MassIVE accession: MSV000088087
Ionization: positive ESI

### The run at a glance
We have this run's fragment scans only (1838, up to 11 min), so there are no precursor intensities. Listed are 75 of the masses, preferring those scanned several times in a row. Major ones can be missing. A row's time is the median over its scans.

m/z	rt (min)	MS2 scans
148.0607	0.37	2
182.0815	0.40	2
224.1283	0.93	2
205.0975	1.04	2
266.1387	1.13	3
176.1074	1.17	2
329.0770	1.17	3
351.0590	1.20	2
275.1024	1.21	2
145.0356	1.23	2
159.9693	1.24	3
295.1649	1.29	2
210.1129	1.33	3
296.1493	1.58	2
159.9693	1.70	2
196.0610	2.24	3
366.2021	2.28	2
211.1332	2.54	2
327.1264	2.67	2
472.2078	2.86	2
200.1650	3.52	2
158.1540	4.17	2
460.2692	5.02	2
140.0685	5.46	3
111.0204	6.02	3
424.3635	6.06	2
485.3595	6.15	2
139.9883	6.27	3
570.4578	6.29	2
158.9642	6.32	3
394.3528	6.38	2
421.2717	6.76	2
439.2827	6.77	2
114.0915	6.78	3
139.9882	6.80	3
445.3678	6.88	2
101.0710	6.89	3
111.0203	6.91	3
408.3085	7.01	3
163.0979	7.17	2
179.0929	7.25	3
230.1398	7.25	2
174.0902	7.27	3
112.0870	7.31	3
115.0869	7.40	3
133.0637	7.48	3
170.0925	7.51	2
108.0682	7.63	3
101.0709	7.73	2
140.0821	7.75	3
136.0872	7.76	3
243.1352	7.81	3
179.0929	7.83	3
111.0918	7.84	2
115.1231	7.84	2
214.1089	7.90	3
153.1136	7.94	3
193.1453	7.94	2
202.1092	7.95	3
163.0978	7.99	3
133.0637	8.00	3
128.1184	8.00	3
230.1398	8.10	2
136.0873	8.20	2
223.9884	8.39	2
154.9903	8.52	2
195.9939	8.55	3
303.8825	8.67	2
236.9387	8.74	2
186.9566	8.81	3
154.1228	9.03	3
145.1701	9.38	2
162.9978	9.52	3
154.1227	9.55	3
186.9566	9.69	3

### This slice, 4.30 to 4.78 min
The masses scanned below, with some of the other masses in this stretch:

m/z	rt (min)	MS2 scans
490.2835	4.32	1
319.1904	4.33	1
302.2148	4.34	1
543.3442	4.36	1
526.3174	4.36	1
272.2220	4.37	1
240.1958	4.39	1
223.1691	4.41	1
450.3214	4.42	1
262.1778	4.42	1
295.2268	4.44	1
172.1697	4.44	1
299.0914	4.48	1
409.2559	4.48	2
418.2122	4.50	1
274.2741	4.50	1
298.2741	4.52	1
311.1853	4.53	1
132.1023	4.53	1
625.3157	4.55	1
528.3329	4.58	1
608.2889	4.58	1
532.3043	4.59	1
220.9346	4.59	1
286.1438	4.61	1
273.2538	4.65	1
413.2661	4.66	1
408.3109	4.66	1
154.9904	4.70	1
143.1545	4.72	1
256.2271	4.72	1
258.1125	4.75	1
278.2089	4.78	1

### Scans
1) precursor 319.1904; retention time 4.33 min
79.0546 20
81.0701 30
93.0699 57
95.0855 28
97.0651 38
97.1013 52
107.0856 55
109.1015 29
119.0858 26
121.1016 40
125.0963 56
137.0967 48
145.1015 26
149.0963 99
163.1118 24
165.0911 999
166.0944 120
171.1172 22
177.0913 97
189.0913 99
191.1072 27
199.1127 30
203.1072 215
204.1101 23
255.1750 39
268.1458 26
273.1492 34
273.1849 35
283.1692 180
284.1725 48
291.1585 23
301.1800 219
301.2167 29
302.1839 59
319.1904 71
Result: Composition C19H27O4+; not identified further. Estimated probability 1.00.
Assigned peaks:
  93.0699 = C7H9+
  97.1013 = C7H13+
  107.0856 = C8H11+
  121.1016 = C9H13+
  125.0963 = C8H13O+
  137.0967 = C9H13O+
  149.0963 = C10H13O+
  165.0911 = C10H13O2+
  177.0913 = C11H13O2+
  189.0913 = C12H13O2+
  203.1072 = C13H15O2+
  283.1692 = C19H23O2+ (2 H2O lost)
  301.1800 = C19H25O3+ (H2O lost)
  319.1904 = C19H27O4+ (precursor)

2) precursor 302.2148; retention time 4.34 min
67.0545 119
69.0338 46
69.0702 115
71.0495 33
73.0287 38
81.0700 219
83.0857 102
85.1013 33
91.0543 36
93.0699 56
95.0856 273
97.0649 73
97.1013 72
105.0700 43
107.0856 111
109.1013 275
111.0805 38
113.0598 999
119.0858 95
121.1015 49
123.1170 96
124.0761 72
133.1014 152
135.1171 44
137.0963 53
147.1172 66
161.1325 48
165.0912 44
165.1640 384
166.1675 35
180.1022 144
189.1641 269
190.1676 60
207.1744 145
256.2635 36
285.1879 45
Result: Ion formula probably C16H32NO2S+. The call may need more than this one scan. Estimated probability 0.69.
Assigned peaks:
  67.0545 = C5H7+
  69.0338 = C4H5O+
  69.0702 = C5H9+
  81.0700 = C6H9+
  83.0857 = C6H11+
  93.0699 = C7H9+
  95.0856 = C7H11+
  97.0649 = C6H9O+
  97.1013 = C7H13+
  105.0700 = C8H9+
  107.0856 = C8H11+
  109.1013 = C8H13+
  113.0598 = C6H9O2+
  119.0858 = C9H11+
  121.1015 = C9H13+
  123.1170 = C9H15+
  124.0761 = C7H10NO+
  133.1014 = C10H13+
  135.1171 = C10H15+
  137.0963 = C9H13O+
  147.1172 = C11H15+
  161.1325 = C12H17+
  165.0912 = C10H13O2+
  165.1640 = C12H21+
  189.1641 = C14H21+
  207.1744 = C14H23O+
  285.1879 = C16H29O2S+ (NH3 lost)

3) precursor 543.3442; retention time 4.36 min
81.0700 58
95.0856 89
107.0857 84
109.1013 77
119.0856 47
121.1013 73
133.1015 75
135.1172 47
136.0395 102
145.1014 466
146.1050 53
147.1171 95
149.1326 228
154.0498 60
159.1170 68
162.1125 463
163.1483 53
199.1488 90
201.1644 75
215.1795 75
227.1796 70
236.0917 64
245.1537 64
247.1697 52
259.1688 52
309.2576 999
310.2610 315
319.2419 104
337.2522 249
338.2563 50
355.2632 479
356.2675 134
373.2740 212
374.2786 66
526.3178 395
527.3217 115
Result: Ion formula probably C31H47N2O6+. Estimated probability 0.56.
Assigned peaks:
  81.0700 = C6H9+
  95.0856 = C7H11+
  107.0857 = C8H11+
  109.1013 = C8H13+
  119.0856 = C9H11+
  121.1013 = C9H13+
  133.1015 = C10H13+
  135.1172 = C10H15+
  136.0395 = C7H6NO2+
  145.1014 = C11H13+
  147.1171 = C11H15+
  149.1326 = C11H17+
  154.0498 = C7H8NO3+
  159.1170 = C12H15+
  162.1125 = C7H16NO3+
  163.1483 = C12H19+
  199.1488 = C15H19+
  201.1644 = C15H21+
  215.1795 = C16H23+
  227.1796 = C17H23+
  236.0917 = C12H14NO4+
  245.1537 = C16H21O2+
  247.1697 = C16H23O2+
  259.1688 = C17H23O2+
  309.2576 = C23H33+
  319.2419 = C24H31+
  337.2522 = C24H33O+
  355.2632 = C24H35O2+
  373.2740 = C24H37O3+
  526.3178 = C31H44NO6+ (NH3 lost)
Chance of each structure for C31H43NO6 [M+NH4]+:
  0.06 Cc1ccc(OC(=O)CCC(C)C2CCC3C4CCC5CC(O)CCC5(C)C4CC(=O)C23C)c([N+](=O)[O-])c1 (in silico)
  0.04 CC(CCC(=O)Nc1ccc(O)c(C(=O)O)c1)C1CCC2C3CCC4CC(O)CCC4(C)C3CC(=O)C12C (in silico)
  0.90 other

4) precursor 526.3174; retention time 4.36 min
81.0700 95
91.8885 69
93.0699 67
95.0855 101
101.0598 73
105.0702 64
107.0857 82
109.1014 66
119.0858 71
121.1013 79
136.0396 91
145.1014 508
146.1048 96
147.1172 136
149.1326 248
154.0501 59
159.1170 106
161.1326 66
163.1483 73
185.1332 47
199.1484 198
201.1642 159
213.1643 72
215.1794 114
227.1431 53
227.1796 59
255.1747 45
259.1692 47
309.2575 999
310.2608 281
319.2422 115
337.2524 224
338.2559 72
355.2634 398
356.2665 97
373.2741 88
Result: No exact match. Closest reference: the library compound, CC(CCC(=O)NCCS(=O)(=O)O)C1CCC2C3CCC4CC(O)CCC4(C)C3CC(=O)C12C ([M+H]+ 498.2884), shifted by +28.0313 (+C2H4). 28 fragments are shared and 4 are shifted. Formula C28H47NO6S, [M+H]+. The link is tentative.
Assigned peaks:
  81.0700 = C6H9+
  93.0699 = C7H9+
  95.0855 = C7H11+
  105.0702 = C8H9+
  107.0857 = C8H11+
  109.1014 = C8H13+
  119.0858 = C9H11+
  121.1013 = C9H13+
  145.1014 = C11H13+
  147.1172 = C11H15+
  149.1326 = C11H17+
  154.0501 = C7H8NO3+
  159.1170 = C12H15+
  161.1326 = C12H17+
  163.1483 = C12H19+
  185.1332 = C14H17+
  199.1484 = C15H19+
  201.1642 = C15H21+
  213.1643 = C16H21+
  215.1794 = C16H23+
  227.1431 = C16H19O+
  227.1796 = C17H23+
  255.1747 = C18H23O+
  309.2575 = C23H33+
  355.2634 = C24H35O2+

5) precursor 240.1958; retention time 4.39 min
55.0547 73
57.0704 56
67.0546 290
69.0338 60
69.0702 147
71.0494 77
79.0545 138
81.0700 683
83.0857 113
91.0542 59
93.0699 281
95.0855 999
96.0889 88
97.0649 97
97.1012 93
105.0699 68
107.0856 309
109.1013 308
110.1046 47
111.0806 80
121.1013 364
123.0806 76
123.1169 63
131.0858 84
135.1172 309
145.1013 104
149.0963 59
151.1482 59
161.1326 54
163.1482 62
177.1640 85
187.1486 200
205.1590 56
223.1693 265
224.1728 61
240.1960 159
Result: Composition C14H26NO2+; not identified further. Estimated probability 0.99.
Assigned peaks:
  55.0547 = C4H7+
  57.0704 = C4H9+
  67.0546 = C5H7+
  69.0338 = C4H5O+
  69.0702 = C5H9+
  71.0494 = C4H7O+
  79.0545 = C6H7+
  81.0700 = C6H9+
  83.0857 = C6H11+
  91.0542 = C7H7+
  93.0699 = C7H9+
  95.0855 = C7H11+
  97.0649 = C6H9O+
  97.1012 = C7H13+
  105.0699 = C8H9+
  107.0856 = C8H11+
  109.1013 = C8H13+
  111.0806 = C7H11O+
  121.1013 = C9H13+
  123.0806 = C8H11O+
  123.1169 = C9H15+
  131.0858 = C10H11+
  135.1172 = C10H15+
  145.1013 = C11H13+
  151.1482 = C11H19+ (C3H7NO2 lost)
  161.1326 = C12H17+
  163.1482 = C12H19+ (C2H7NO2 lost)
  177.1640 = C13H21+ (CH5NO2 lost)
  187.1486 = C14H19+ (2 H2O + NH3 lost)
  205.1590 = C14H21O+ (H2O + NH3 lost)
  223.1693 = C14H23O2+ (NH3 lost)
  240.1960 = C14H26NO2+ (precursor)

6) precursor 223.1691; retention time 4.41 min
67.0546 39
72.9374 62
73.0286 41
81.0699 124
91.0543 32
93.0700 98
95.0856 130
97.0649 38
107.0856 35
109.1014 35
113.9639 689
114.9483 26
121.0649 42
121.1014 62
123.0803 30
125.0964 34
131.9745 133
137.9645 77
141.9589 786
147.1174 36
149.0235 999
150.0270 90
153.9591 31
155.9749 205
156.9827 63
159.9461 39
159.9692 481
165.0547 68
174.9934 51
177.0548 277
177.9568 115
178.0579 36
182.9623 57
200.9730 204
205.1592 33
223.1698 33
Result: Ion formula probably C14H23O2+. A better scan would help confirm this. Some main peaks are unassigned, so the spectrum may be mixed.

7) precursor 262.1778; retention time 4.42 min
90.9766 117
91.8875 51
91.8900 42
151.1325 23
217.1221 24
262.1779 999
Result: Reads as inorganic or metal-containing ion. A better scan would help confirm this. Estimated probability 0.78.

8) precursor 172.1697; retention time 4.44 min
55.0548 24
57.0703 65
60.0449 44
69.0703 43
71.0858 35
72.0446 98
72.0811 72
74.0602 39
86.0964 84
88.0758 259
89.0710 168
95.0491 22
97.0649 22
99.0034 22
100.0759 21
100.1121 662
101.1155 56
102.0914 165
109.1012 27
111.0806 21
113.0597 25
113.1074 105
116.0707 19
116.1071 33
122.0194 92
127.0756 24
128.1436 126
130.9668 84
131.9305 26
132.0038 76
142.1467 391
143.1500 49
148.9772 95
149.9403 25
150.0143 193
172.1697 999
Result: Likely formula C10H21NO ([M+H]+, ion C10H22NO+). Estimated probability 0.94.
Assigned peaks:
  57.0703 = C4H9+
  60.0449 = C2H6NO+
  69.0703 = C5H9+
  71.0858 = C5H11+
  72.0446 = C3H6NO+
  72.0811 = C4H10N+
  74.0602 = C3H8NO+ (C7H14 lost)
  86.0964 = C5H12N+ (C5H10O lost)
  88.0758 = C4H10NO+ (C6H12 lost)
  100.1121 = C6H14N+ (C4H8O lost)
  102.0914 = C5H12NO+ (C5H10 lost)
  109.1012 = C8H13+
  116.1071 = C6H14NO+ (C4H8 lost)
  128.1436 = C8H18N+ (C2H4O lost)
  172.1697 = C10H22NO+ (precursor)
Chance of each structure for C10H21NO [M+H]+:
  0.08 N,N-Dimethyloctanamide, CCCCCCCC(=O)N(C)C
  0.05 N-pentylpentanamide, CCCCCNC(=O)CCCC
  0.05 Decanamide, CCCCCCCCCC(N)=O
  0.82 other

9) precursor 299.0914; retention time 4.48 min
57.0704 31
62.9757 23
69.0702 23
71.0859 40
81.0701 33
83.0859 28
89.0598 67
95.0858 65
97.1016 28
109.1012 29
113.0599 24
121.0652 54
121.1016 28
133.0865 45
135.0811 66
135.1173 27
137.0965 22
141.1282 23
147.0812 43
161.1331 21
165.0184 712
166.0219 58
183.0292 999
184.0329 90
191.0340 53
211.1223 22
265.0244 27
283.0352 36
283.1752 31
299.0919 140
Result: Composition C17H15O5+; not identified further. Estimated probability 0.99. Class: Flavonoids.
Assigned peaks:
  121.0652 = C8H9O+
  135.0811 = C9H11O+
  147.0812 = C10H11O+
  165.0184 = C8H5O4+
  183.0292 = C8H7O5+
  191.0340 = C10H7O4+
  299.0919 = C17H15O5+ (precursor)

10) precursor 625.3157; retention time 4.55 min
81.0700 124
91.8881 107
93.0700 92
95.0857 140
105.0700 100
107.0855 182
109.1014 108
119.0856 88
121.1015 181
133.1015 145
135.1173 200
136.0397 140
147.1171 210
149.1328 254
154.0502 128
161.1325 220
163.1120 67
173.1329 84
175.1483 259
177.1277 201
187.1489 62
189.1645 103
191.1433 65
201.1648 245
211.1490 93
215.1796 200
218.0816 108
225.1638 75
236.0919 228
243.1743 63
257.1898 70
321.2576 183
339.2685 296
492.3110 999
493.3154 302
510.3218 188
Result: Likely formula C31H45NO9S ([M+NH4]+, ion C31H49N2O9S+). Estimated probability 0.89. Class: Steroids and steroid derivatives.
Assigned peaks:
  81.0700 = C6H9+
  93.0700 = C7H9+
  95.0857 = C7H11+
  105.0700 = C8H9+
  107.0855 = C8H11+
  109.1014 = C8H13+
  119.0856 = C9H11+
  121.1015 = C9H13+
  133.1015 = C10H13+
  135.1173 = C10H15+
  136.0397 = C7H6NO2+
  147.1171 = C11H15+
  149.1328 = C11H17+
  154.0502 = C7H8NO3+
  161.1325 = C12H17+
  163.1120 = C11H15O+
  173.1329 = C13H17+
  175.1483 = C13H19+
  177.1277 = C12H17O+
  187.1489 = C14H19+
  189.1645 = C14H21+
  191.1433 = C13H19O+
  201.1648 = C15H21+
  211.1490 = C16H19+
  215.1796 = C16H23+
  218.0816 = C12H12NO3+
  225.1638 = C17H21+
  236.0919 = C12H14NO4+
  243.1743 = C17H23O+
  257.1898 = C18H25O+
  339.2685 = C24H35O+
Chance of each structure for C31H45NO9S [M+NH4]+:
  0.12 CC(CCC(=O)Nc1ccc(O)c(C(=O)O)c1)C1CCC2C3C(O)CC4CC(OS(=O)(=O)O)CCC4(C)C3CCC12C (in silico)
  0.03 CC(CCC(=O)Nc1ccc(O)c(C(=O)O)c1)C1CCC2C3C(OS(=O)(=O)O)CC4CC(O)CCC4(C)C3CCC12C (in silico)
  0.85 other

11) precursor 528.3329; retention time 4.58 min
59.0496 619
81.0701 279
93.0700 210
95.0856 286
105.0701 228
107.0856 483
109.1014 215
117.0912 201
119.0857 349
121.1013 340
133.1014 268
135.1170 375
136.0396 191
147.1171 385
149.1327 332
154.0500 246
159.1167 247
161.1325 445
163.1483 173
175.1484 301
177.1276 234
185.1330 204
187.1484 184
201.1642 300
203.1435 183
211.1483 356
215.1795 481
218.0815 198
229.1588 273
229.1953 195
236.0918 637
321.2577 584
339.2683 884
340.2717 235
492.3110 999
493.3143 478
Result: Likely formula C31H45NO6 ([M+H]+, ion C31H46NO6+). Estimated probability 0.89. Class: Steroids and steroid derivatives.
Assigned peaks:
  59.0496 = C3H7O+
  81.0701 = C6H9+
  93.0700 = C7H9+
  95.0856 = C7H11+
  105.0701 = C8H9+
  107.0856 = C8H11+
  109.1014 = C8H13+
  117.0912 = C6H13O2+
  119.0857 = C9H11+
  121.1013 = C9H13+
  133.1014 = C10H13+
  135.1170 = C10H15+
  136.0396 = C7H6NO2+
  147.1171 = C11H15+
  149.1327 = C11H17+
  154.0500 = C7H8NO3+
  159.1167 = C12H15+
  161.1325 = C12H17+
  163.1483 = C12H19+
  175.1484 = C13H19+
  177.1276 = C12H17O+
  185.1330 = C14H17+
  187.1484 = C14H19+
  201.1642 = C15H21+
  203.1435 = C14H19O+
  211.1483 = C16H19+
  215.1795 = C16H23+
  218.0815 = C12H12NO3+
  229.1588 = C16H21O+
  229.1953 = C17H25+
  236.0918 = C12H14NO4+
  321.2577 = C24H33+
  339.2683 = C24H35O+
  492.3110 = C31H42NO4+ (2 H2O lost)
Chance of each structure for C31H45NO6 [M+H]+:
  0.15 CC(CCC(=O)Nc1ccc(O)c(C(=O)O)c1)C1CCC2C3CCC4CC(O)CCC4(C)C3CC(O)C12C (in silico)
  0.06 CC(CCC(=O)Nc1ccc(O)c(C(=O)O)c1)C1CCC2C3C(O)CC4CC(O)CCC4(C)C3CCC12C
  0.79 other

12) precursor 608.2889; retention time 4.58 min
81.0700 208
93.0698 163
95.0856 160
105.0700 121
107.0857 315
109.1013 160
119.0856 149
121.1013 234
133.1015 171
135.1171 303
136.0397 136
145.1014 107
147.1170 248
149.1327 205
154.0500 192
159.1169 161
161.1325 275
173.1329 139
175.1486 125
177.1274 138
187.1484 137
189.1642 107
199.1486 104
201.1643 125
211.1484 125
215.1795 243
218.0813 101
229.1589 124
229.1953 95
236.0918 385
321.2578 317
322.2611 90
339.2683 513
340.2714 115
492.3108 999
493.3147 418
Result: Elutes with scan 10, and together they fit one molecule, C31H45NO9S, as [M+NH4]+ there and [M+H]+ here. That would make the ion C31H46NO9S+.
Assigned peaks:
  81.0700 = C6H9+
  93.0698 = C7H9+
  95.0856 = C7H11+
  105.0700 = C8H9+
  107.0857 = C8H11+
  109.1013 = C8H13+
  119.0856 = C9H11+
  121.1013 = C9H13+
  133.1015 = C10H13+
  135.1171 = C10H15+
  136.0397 = C7H6NO2+
  145.1014 = C11H13+
  147.1170 = C11H15+
  149.1327 = C11H17+
  154.0500 = C7H8NO3+
  159.1169 = C12H15+
  161.1325 = C12H17+
  173.1329 = C13H17+
  175.1486 = C13H19+
  177.1274 = C12H17O+
  187.1484 = C14H19+
  189.1642 = C14H21+
  199.1486 = C15H19+
  201.1643 = C15H21+
  211.1484 = C16H19+
  215.1795 = C16H23+
  218.0813 = C12H12NO3+
  229.1589 = C16H21O+
  229.1953 = C17H25+
  236.0918 = C12H14NO4+
  321.2578 = C24H33+
  339.2683 = C24H35O+
Chance of each structure for C31H45NO9S [M+H]+:
  0.21 CC(CCC(=O)Nc1ccc(O)c(C(=O)O)c1)C1CCC2C3CCC4CC(OS(=O)(=O)O)CCC4(C)C3CC(O)C12C (in silico)
  0.79 other

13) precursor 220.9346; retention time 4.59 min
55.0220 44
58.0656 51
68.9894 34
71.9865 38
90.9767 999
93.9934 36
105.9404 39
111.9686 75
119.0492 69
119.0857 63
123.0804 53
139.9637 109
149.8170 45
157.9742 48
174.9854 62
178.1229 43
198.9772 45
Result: Reads as inorganic or metal-containing ion. Estimated probability 0.80.

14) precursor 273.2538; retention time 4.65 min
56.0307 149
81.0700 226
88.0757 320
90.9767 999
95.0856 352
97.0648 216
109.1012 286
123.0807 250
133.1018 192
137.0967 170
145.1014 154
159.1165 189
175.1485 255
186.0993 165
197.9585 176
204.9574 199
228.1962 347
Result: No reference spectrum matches. No confident formula. Mass differences fit C2H7N to 228.1962. Small ions: 109.1012 C8H13+, 95.0856 C7H11+, 88.0757 C4H10NO+, 81.0700 C6H9+.

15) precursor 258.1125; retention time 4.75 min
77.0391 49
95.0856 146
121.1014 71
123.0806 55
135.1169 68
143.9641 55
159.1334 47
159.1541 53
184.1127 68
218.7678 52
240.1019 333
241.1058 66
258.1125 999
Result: Composition C15H16NO3+; not identified further. Estimated probability 0.97.
Assigned peaks:
  77.0391 = C6H5+
  95.0856 = C7H11+
  121.1014 = C9H13+
  123.0806 = C8H11O+
  184.1127 = C13H14N+ (C2H2O3 lost)
  240.1019 = C15H14NO2+ (H2O lost)
  258.1125 = C15H16NO3+ (precursor)

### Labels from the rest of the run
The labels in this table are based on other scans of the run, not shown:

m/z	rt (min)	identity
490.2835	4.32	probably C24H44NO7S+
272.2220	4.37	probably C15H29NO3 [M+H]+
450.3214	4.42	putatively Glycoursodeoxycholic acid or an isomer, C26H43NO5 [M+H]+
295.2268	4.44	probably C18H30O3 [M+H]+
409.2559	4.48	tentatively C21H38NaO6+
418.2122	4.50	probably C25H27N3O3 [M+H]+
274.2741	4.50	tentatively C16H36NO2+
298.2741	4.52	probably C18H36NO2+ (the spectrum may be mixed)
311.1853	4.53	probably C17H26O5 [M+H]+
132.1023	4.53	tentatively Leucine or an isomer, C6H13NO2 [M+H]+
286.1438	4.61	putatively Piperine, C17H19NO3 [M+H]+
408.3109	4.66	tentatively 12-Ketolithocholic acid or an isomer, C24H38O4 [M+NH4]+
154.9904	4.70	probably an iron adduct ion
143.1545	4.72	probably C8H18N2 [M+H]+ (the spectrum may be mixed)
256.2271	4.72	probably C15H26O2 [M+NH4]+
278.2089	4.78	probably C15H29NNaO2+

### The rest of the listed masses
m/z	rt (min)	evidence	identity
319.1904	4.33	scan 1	C19H27O4+
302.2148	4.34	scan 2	tentatively C16H32NO2S+
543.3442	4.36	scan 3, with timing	tentatively C31H47N2O6+, though it may just be [M+NH4]+ of the molecule that gives 526.3174 (C28H47NO6S)
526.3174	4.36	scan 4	probably C28H47NO6S [M+H]+
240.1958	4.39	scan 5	C14H26NO2+
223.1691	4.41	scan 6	tentatively C14H23O2+ (the spectrum may be mixed)
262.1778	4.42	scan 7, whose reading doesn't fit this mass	not assigned
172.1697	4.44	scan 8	probably C10H21NO [M+H]+
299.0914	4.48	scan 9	C17H15O5+
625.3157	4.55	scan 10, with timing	probably [M+NH4]+ of the molecule that gives 608.2889 (C31H45NO9S)
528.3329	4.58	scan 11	probably C31H45NO6 [M+H]+
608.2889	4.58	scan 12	probably C31H45NO9S [M+H]+
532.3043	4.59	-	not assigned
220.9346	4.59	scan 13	probably an inorganic or metal-containing ion
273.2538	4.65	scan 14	not assigned
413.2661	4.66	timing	probably [M+Na]+ of the molecule that gives 408.3109 (tentatively 12-Ketolithocholic acid or an isomer)
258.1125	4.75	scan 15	C15H16NO3+

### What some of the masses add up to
- At 4.58 min, 2 masses probably come from one molecule, C31H45NO9S: 608.2889 [M+H]+ and 625.3157 [M+NH4]+.
- At 4.66 min, 2 masses probably come from one molecule, tentatively 12-Ketolithocholic acid or an isomer (C24H38O4): 408.3109 [M+NH4]+ and 413.2661 [M+Na]+.